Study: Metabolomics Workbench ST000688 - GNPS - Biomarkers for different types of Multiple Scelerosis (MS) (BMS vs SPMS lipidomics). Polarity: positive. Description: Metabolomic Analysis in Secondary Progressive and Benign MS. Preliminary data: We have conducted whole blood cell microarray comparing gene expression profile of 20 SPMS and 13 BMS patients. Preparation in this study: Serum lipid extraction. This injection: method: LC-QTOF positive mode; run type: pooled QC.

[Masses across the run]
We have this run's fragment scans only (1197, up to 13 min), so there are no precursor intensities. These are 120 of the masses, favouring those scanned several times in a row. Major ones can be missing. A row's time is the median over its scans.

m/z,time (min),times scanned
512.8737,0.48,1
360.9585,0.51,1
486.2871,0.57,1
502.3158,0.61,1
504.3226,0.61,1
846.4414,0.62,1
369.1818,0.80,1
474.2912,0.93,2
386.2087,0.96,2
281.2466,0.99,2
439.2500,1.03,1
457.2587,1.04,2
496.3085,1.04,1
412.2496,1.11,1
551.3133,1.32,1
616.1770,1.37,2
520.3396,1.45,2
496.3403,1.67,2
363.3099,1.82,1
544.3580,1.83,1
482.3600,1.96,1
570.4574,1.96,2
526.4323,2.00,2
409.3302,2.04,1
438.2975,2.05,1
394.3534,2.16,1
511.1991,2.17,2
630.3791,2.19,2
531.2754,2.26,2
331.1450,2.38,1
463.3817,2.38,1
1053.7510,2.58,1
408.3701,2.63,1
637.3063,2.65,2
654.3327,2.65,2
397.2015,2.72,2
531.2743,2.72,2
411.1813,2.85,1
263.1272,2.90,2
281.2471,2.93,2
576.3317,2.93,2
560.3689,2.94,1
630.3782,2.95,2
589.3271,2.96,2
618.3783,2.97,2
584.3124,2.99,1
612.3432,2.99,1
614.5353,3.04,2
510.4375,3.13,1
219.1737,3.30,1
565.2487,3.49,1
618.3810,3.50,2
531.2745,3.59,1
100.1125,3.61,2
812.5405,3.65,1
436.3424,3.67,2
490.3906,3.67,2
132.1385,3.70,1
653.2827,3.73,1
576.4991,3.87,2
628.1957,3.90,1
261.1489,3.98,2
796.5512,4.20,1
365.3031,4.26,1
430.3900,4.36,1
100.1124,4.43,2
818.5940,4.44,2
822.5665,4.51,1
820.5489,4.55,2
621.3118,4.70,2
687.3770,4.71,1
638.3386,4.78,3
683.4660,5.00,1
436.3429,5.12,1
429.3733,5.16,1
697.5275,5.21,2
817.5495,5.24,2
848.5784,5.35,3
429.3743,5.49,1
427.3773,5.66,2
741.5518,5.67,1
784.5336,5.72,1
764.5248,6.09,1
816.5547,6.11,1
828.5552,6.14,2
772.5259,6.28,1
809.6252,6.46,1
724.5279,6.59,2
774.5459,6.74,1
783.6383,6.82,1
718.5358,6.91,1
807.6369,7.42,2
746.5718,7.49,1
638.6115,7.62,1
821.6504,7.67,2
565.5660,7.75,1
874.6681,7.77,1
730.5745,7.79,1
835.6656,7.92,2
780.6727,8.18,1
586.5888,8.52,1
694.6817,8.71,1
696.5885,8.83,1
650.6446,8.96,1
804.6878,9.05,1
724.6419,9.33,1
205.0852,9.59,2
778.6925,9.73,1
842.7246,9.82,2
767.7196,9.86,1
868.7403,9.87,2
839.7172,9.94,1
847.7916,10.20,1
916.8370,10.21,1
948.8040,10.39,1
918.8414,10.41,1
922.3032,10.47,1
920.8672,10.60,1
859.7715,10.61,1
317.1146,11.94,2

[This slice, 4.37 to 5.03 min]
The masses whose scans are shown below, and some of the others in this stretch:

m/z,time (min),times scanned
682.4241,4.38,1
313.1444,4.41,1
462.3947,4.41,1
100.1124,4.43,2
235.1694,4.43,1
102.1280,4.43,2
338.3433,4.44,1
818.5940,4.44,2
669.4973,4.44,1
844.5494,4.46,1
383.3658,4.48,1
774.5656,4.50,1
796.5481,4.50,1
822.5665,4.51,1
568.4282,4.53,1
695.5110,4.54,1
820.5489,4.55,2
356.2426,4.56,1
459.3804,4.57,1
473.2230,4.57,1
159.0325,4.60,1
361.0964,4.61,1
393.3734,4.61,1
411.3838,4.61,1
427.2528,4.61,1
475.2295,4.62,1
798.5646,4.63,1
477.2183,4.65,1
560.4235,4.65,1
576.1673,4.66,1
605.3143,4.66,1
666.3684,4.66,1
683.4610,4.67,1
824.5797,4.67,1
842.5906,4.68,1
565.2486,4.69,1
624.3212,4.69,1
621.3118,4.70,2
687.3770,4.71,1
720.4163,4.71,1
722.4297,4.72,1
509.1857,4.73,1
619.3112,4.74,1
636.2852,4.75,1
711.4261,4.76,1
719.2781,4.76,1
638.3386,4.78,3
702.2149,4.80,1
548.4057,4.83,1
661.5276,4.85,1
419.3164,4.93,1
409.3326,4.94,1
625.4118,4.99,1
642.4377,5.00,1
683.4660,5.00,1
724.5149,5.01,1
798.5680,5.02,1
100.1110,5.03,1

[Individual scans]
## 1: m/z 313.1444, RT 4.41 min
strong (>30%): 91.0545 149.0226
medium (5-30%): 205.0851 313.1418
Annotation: Likely Benzyl butyl phthalate, CCCCOC(=O)c1ccccc1C(=O)OCc1ccccc1 or a close isomer (C19H20O4, [M+H]+). Confidence 0.81. Likely class: Benzene and substituted derivatives.
Structure candidates for C19H20O4 [M+H]+, most likely first: Benzyl butyl phthalate, CCCCOC(=O)c1ccccc1C(=O)OCc1ccccc1 0.45; something else 0.55
Peak assignments: 91.0545 C7H7+; 149.0226 C8H5O3+; 205.0851 C12H13O3+; 313.1418 C19H21O4+ (precursor)

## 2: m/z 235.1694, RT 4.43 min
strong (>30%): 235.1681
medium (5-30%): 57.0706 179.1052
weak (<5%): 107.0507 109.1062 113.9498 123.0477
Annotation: Tentatively 3,5-Ditert-butyl-4-hydroxybenzaldehyde, CC(C)(C)c1cc(C=O)cc(C(C)(C)C)c1O or a related isomer (C15H22O2, [M+H]+). Confidence 0.58.
Structure candidates for C15H22O2 [M+H]+, most likely first: 3,5-Ditert-butyl-4-hydroxybenzaldehyde, CC(C)(C)c1cc(C=O)cc(C(C)(C)C)c1O 0.44; 3,5-Di-tert-butylsalicylaldehyde, CC(C)(C)c1cc(C=O)c(O)c(C(C)(C)C)c1 0.06; something else 0.50
Peak assignments: 57.0706 C4H9+; 179.1052 C11H15O2+; 235.1681 C15H23O2+ (precursor)

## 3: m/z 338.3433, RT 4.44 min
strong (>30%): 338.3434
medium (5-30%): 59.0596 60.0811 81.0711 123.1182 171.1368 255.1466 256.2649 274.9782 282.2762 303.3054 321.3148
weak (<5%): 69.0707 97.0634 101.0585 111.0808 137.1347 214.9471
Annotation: Ion formula probably C22H44NO+.

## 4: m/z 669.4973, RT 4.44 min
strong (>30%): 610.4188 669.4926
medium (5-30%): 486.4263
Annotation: Tentatively the lipid SM 30:1;O2 (C35H71N2O6P, [M+Na]+). Confidence 0.54.
Peak assignments: 486.4263 C30H57NNaO2+; 610.4188 C32H62NNaO6P+; 669.4926 C35H71N2NaO6P+ (precursor)

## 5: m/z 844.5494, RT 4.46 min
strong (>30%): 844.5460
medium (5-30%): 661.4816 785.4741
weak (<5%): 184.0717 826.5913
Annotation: Likely the lipid PC 38:6;O (C46H80NO9P, [M+Na]+). Confidence 0.80.
Peak assignments: 184.0717 C10H11NNaO+; 785.4741 C43H71NaO9P+; 844.5460 C46H80NNaO9P+ (precursor)

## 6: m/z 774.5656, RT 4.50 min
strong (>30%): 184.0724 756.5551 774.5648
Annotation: Likely the lipid PC 34:2;O (C42H80NO9P, [M+H]+). Confidence 0.75.
Peak assignments: 184.0724 C5H15NO4P+; 756.5551 C42H79NO8P+; 774.5648 C42H81NO9P+ (precursor)

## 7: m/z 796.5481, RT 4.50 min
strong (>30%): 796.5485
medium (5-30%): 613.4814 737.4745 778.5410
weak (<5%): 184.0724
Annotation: Elutes with scan 6, and together they fit one molecule, C42H80NO9P, as [M+H]+ there and [M+Na]+ here. Tentatively the lipid PC 34:2;O (C42H80NO9P, [M+Na]+). Another ion of the same compound would help confirm this. Confidence 0.70.
Peak assignments: 737.4745 C39H71NaO9P+; 778.5410 C42H78NNaO8P+; 796.5485 C42H80NNaO9P+ (precursor)

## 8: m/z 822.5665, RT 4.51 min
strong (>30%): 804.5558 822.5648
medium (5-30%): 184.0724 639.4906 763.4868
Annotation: Elutes with scan 5, and together they fit one molecule, C46H80NO9P, as [M+Na]+ there and [M+H]+ here. Likely the lipid PC 38:6;O (C46H80NO9P, [M+H]+). Confidence 0.83.
Peak assignments: 184.0724 C5H15NO4P+; 763.4868 C43H72O9P+; 804.5558 C46H79NO8P+; 822.5648 C46H81NO9P+ (precursor)

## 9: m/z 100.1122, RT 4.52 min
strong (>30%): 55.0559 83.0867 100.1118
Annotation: Composition C6H14N+; not identified further. Much of the strong signal is not assigned to this ion.

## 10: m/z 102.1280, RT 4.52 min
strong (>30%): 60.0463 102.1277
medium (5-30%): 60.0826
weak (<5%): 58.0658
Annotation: Ion formula probably C6H16N+. Possibly formed in the source.

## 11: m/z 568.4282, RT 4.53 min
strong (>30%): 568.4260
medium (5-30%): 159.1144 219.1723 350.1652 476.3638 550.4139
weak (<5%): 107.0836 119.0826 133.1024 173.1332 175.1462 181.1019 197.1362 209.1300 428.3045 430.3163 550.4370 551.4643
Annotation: Losses from the precursor: H2O to 550.4139. By mass alone: 173.1332 C13H17+.

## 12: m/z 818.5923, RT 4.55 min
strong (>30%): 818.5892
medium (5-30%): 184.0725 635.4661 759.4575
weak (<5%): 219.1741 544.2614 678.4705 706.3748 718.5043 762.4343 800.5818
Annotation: Ion formula probably C44H85NO10P+. Confidence 0.75. Likely class: Glycerophospholipids. This scan alone may not settle the call.
Peak assignments: 184.0725 C5H15NO4P+; 219.1741 C15H23O+; 635.4661 C34H68O8P+; 678.4705 C35H69NO9P+; 718.5043 C38H73NO9P+; 800.5818 C44H83NO9P+; 818.5892 C44H85NO10P+ (precursor)

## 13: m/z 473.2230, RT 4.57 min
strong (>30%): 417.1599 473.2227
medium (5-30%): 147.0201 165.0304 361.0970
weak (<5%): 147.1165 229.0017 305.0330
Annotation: Losses from the precursor: C4H8 to 417.1599. Ranked ion formulas (unconfirmed): C23H39O6P2+, score 0.20.

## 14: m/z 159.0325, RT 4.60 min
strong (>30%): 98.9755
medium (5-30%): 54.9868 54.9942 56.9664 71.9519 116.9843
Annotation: Likely inorganic or metal-containing ion. Confidence 0.80.

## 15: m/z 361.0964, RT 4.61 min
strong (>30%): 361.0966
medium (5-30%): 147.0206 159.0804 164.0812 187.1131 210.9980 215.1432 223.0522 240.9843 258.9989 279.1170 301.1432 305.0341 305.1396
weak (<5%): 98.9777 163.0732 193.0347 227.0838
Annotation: Losses from the precursor: C4H8 to 305.0341.

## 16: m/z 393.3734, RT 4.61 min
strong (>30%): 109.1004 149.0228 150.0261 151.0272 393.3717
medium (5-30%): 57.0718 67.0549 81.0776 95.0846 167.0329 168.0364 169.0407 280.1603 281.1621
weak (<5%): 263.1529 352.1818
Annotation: Composition C26H49O2+; not identified further. Another ion of the same compound would help confirm this.

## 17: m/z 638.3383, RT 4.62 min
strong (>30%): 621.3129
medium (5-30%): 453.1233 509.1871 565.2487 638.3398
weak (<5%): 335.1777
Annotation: Ion formula probably C33H54NO7P2+. Confidence 0.59.
Structure candidates for C33H50O7P2 [M+NH4]+, most likely first: CC(C)(C)c1ccc(OP2OCC3(CO2)COP(=O)(Oc2ccc(C(C)(C)C)cc2C(C)(C)C)OC3)c(C(C)(C)C)c1 0.39; something else 0.61
Peak assignments: 453.1233 C21H27O7P2+; 509.1871 C25H35O7P2+; 565.2487 C29H43O7P2+; 621.3129 C33H51O7P2+; 638.3398 C33H54NO7P2+ (precursor)

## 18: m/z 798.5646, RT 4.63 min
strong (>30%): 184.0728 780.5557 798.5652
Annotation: Likely formula C44H80NO9P ([M+H]+, ion C44H81NO9P+). Confidence 0.89. Likely class: Glycerophospholipids.
Peak assignments: 184.0728 C5H15NO4P+; 780.5557 C44H79NO8P+; 798.5652 C44H81NO9P+ (precursor)

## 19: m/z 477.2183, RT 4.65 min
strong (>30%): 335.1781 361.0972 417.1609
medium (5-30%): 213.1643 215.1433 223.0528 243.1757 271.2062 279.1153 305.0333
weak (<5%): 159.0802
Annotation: Ranked ion formulas (unconfirmed): C31H29N2O3+, score 0.14.

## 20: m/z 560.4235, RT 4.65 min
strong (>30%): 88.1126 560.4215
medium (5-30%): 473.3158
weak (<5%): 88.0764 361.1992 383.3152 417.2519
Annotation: By mass alone: 88.1126 C5H14N+, 88.0764 C4H10NO+.

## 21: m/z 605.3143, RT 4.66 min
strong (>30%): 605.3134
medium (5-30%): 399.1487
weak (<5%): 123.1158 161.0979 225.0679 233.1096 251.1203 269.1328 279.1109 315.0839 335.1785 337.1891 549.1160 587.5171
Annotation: Likely formula C33H50O6P2 ([M+H]+, ion C33H51O6P2+). Confidence 0.72. Likely class: Benzene and substituted derivatives.
Peak assignments: 123.1158 C9H15+; 225.0679 C11H14O3P+; 269.1328 C21H17+; 279.1109 C8H25O6P2+; 335.1785 C19H28O3P+; 399.1487 C19H29O5P2+; 605.3134 C33H51O6P2+ (precursor)

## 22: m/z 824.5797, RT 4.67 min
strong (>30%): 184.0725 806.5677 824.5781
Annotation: Tentatively the lipid PC O-38:6;O2 (C46H82NO9P, [M+H]+). Confidence 0.53.
Peak assignments: 184.0725 C5H15NO4P+; 806.5677 C46H81NO8P+; 824.5781 C46H83NO9P+ (precursor)

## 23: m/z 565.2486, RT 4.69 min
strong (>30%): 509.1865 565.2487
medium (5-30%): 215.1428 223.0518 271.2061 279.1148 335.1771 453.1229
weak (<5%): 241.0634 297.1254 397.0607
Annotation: Ion formula probably C29H43O7P2+. Confidence 0.58.
Peak assignments: 215.1428 C15H19O+; 223.0518 C11H12O3P+; 271.2061 C19H27O+; 397.0607 C17H19O7P2+; 453.1229 C21H27O7P2+; 509.1865 C25H35O7P2+; 565.2487 C29H43O7P2+ (precursor)

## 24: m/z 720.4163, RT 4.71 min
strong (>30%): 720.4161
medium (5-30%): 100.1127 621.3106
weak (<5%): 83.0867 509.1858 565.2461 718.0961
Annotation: By mass alone: 100.1127 C6H14N+. Ranked ion formulas (unconfirmed): C35H62NO14+, score 0.14.

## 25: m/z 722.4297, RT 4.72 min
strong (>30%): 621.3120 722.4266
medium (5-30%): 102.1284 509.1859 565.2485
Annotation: By mass alone: 102.1284 C6H16N+. Ranked ion formulas (unconfirmed): C35H64NO14+, score 0.12.

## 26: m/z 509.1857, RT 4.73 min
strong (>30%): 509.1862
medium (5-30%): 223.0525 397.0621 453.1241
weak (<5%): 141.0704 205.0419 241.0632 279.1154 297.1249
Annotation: Likely metal adduct ion. Confidence 0.66.

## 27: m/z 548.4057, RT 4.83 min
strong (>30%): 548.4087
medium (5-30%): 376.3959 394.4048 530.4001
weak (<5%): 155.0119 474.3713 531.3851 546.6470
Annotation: Ranked ion formulas (unconfirmed): C29H59NO6P+, score 0.28.

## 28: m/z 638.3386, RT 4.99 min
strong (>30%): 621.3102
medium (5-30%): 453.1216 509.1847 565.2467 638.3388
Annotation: Ion formula probably C33H54NO7P2+. Confidence 0.59.
Structure candidates for C33H50O7P2 [M+NH4]+, most likely first: CC(C)(C)c1ccc(OP2OCC3(CO2)COP(=O)(Oc2ccc(C(C)(C)C)cc2C(C)(C)C)OC3)c(C(C)(C)C)c1 0.39; something else 0.61
Peak assignments: 453.1216 C21H27O7P2+; 509.1847 C25H35O7P2+; 565.2467 C29H43O7P2+; 621.3102 C33H51O7P2+; 638.3388 C33H54NO7P2+ (precursor)

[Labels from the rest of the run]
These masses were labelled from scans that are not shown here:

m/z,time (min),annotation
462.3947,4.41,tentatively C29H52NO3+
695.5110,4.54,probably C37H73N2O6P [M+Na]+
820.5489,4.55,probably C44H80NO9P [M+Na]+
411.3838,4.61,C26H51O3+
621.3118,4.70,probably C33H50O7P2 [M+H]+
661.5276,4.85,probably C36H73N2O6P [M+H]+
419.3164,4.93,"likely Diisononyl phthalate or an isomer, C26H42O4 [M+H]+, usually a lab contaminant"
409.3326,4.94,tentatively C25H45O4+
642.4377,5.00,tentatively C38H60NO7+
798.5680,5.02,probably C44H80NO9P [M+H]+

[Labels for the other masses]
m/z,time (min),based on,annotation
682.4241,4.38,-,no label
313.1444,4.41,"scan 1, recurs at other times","likely Benzyl butyl phthalate or an isomer, C19H20O4 [M+H]+, usually a lab contaminant (perhaps background, or a peak's tail)"
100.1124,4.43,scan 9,probably C6H14N+ (the spectrum may be mixed)
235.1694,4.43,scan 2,"tentatively 3,5-Ditert-butyl-4-hydroxybenzaldehyde or an isomer, C15H22O2 [M+H]+, usually a lab contaminant"
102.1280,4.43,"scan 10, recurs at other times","tentatively C6H16N+ (perhaps background, or a peak's tail)"
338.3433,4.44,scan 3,tentatively C22H44NO+
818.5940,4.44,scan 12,tentatively C44H85NO10P+
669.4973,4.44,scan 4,"tentatively SM 30:1;O2, C35H71N2O6P [M+Na]+"
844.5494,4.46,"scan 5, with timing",probably [M+Na]+ of the molecule that gives 822.5665 (likely PC 38:6;O)
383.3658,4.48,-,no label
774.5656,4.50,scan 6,"likely PC 34:2;O, C42H80NO9P [M+H]+"
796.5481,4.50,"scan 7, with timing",probably [M+Na]+ of the molecule that gives 774.5656 (likely PC 34:2;O)
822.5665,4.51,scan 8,"likely PC 38:6;O, C46H80NO9P [M+H]+"
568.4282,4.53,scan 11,no label
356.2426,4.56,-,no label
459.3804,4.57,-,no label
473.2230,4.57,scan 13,no label
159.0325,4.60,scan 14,probably an inorganic or metal-containing ion
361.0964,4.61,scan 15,no label
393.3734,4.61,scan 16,probably C26H49O2+
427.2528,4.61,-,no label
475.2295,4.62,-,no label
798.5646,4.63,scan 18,probably C44H80NO9P [M+H]+
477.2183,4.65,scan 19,no label
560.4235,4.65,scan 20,no label
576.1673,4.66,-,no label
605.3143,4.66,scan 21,probably C33H50O6P2 [M+H]+
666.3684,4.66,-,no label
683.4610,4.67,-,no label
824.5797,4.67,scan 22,"tentatively PC O-38:6;O2, C46H82NO9P [M+H]+"
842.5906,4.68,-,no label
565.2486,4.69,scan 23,tentatively C29H43O7P2+
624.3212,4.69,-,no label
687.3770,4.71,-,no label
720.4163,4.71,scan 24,no label
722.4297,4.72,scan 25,no label
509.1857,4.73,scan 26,probably a metal adduct ion
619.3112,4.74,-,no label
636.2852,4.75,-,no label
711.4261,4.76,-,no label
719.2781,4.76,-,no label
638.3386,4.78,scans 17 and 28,tentatively C33H54NO7P2+
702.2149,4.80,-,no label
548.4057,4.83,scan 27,no label
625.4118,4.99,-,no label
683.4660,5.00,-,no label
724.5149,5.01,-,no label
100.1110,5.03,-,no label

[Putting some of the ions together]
- At 4.50 min, 2 masses probably come from one molecule, likely PC 34:2;O (C42H80NO9P): 774.5656 [M+H]+ and 796.5481 [M+Na]+.
- At 4.51 min, 2 masses probably come from one molecule, likely PC 38:6;O (C46H80NO9P): 822.5665 [M+H]+ and 844.5494 [M+Na]+.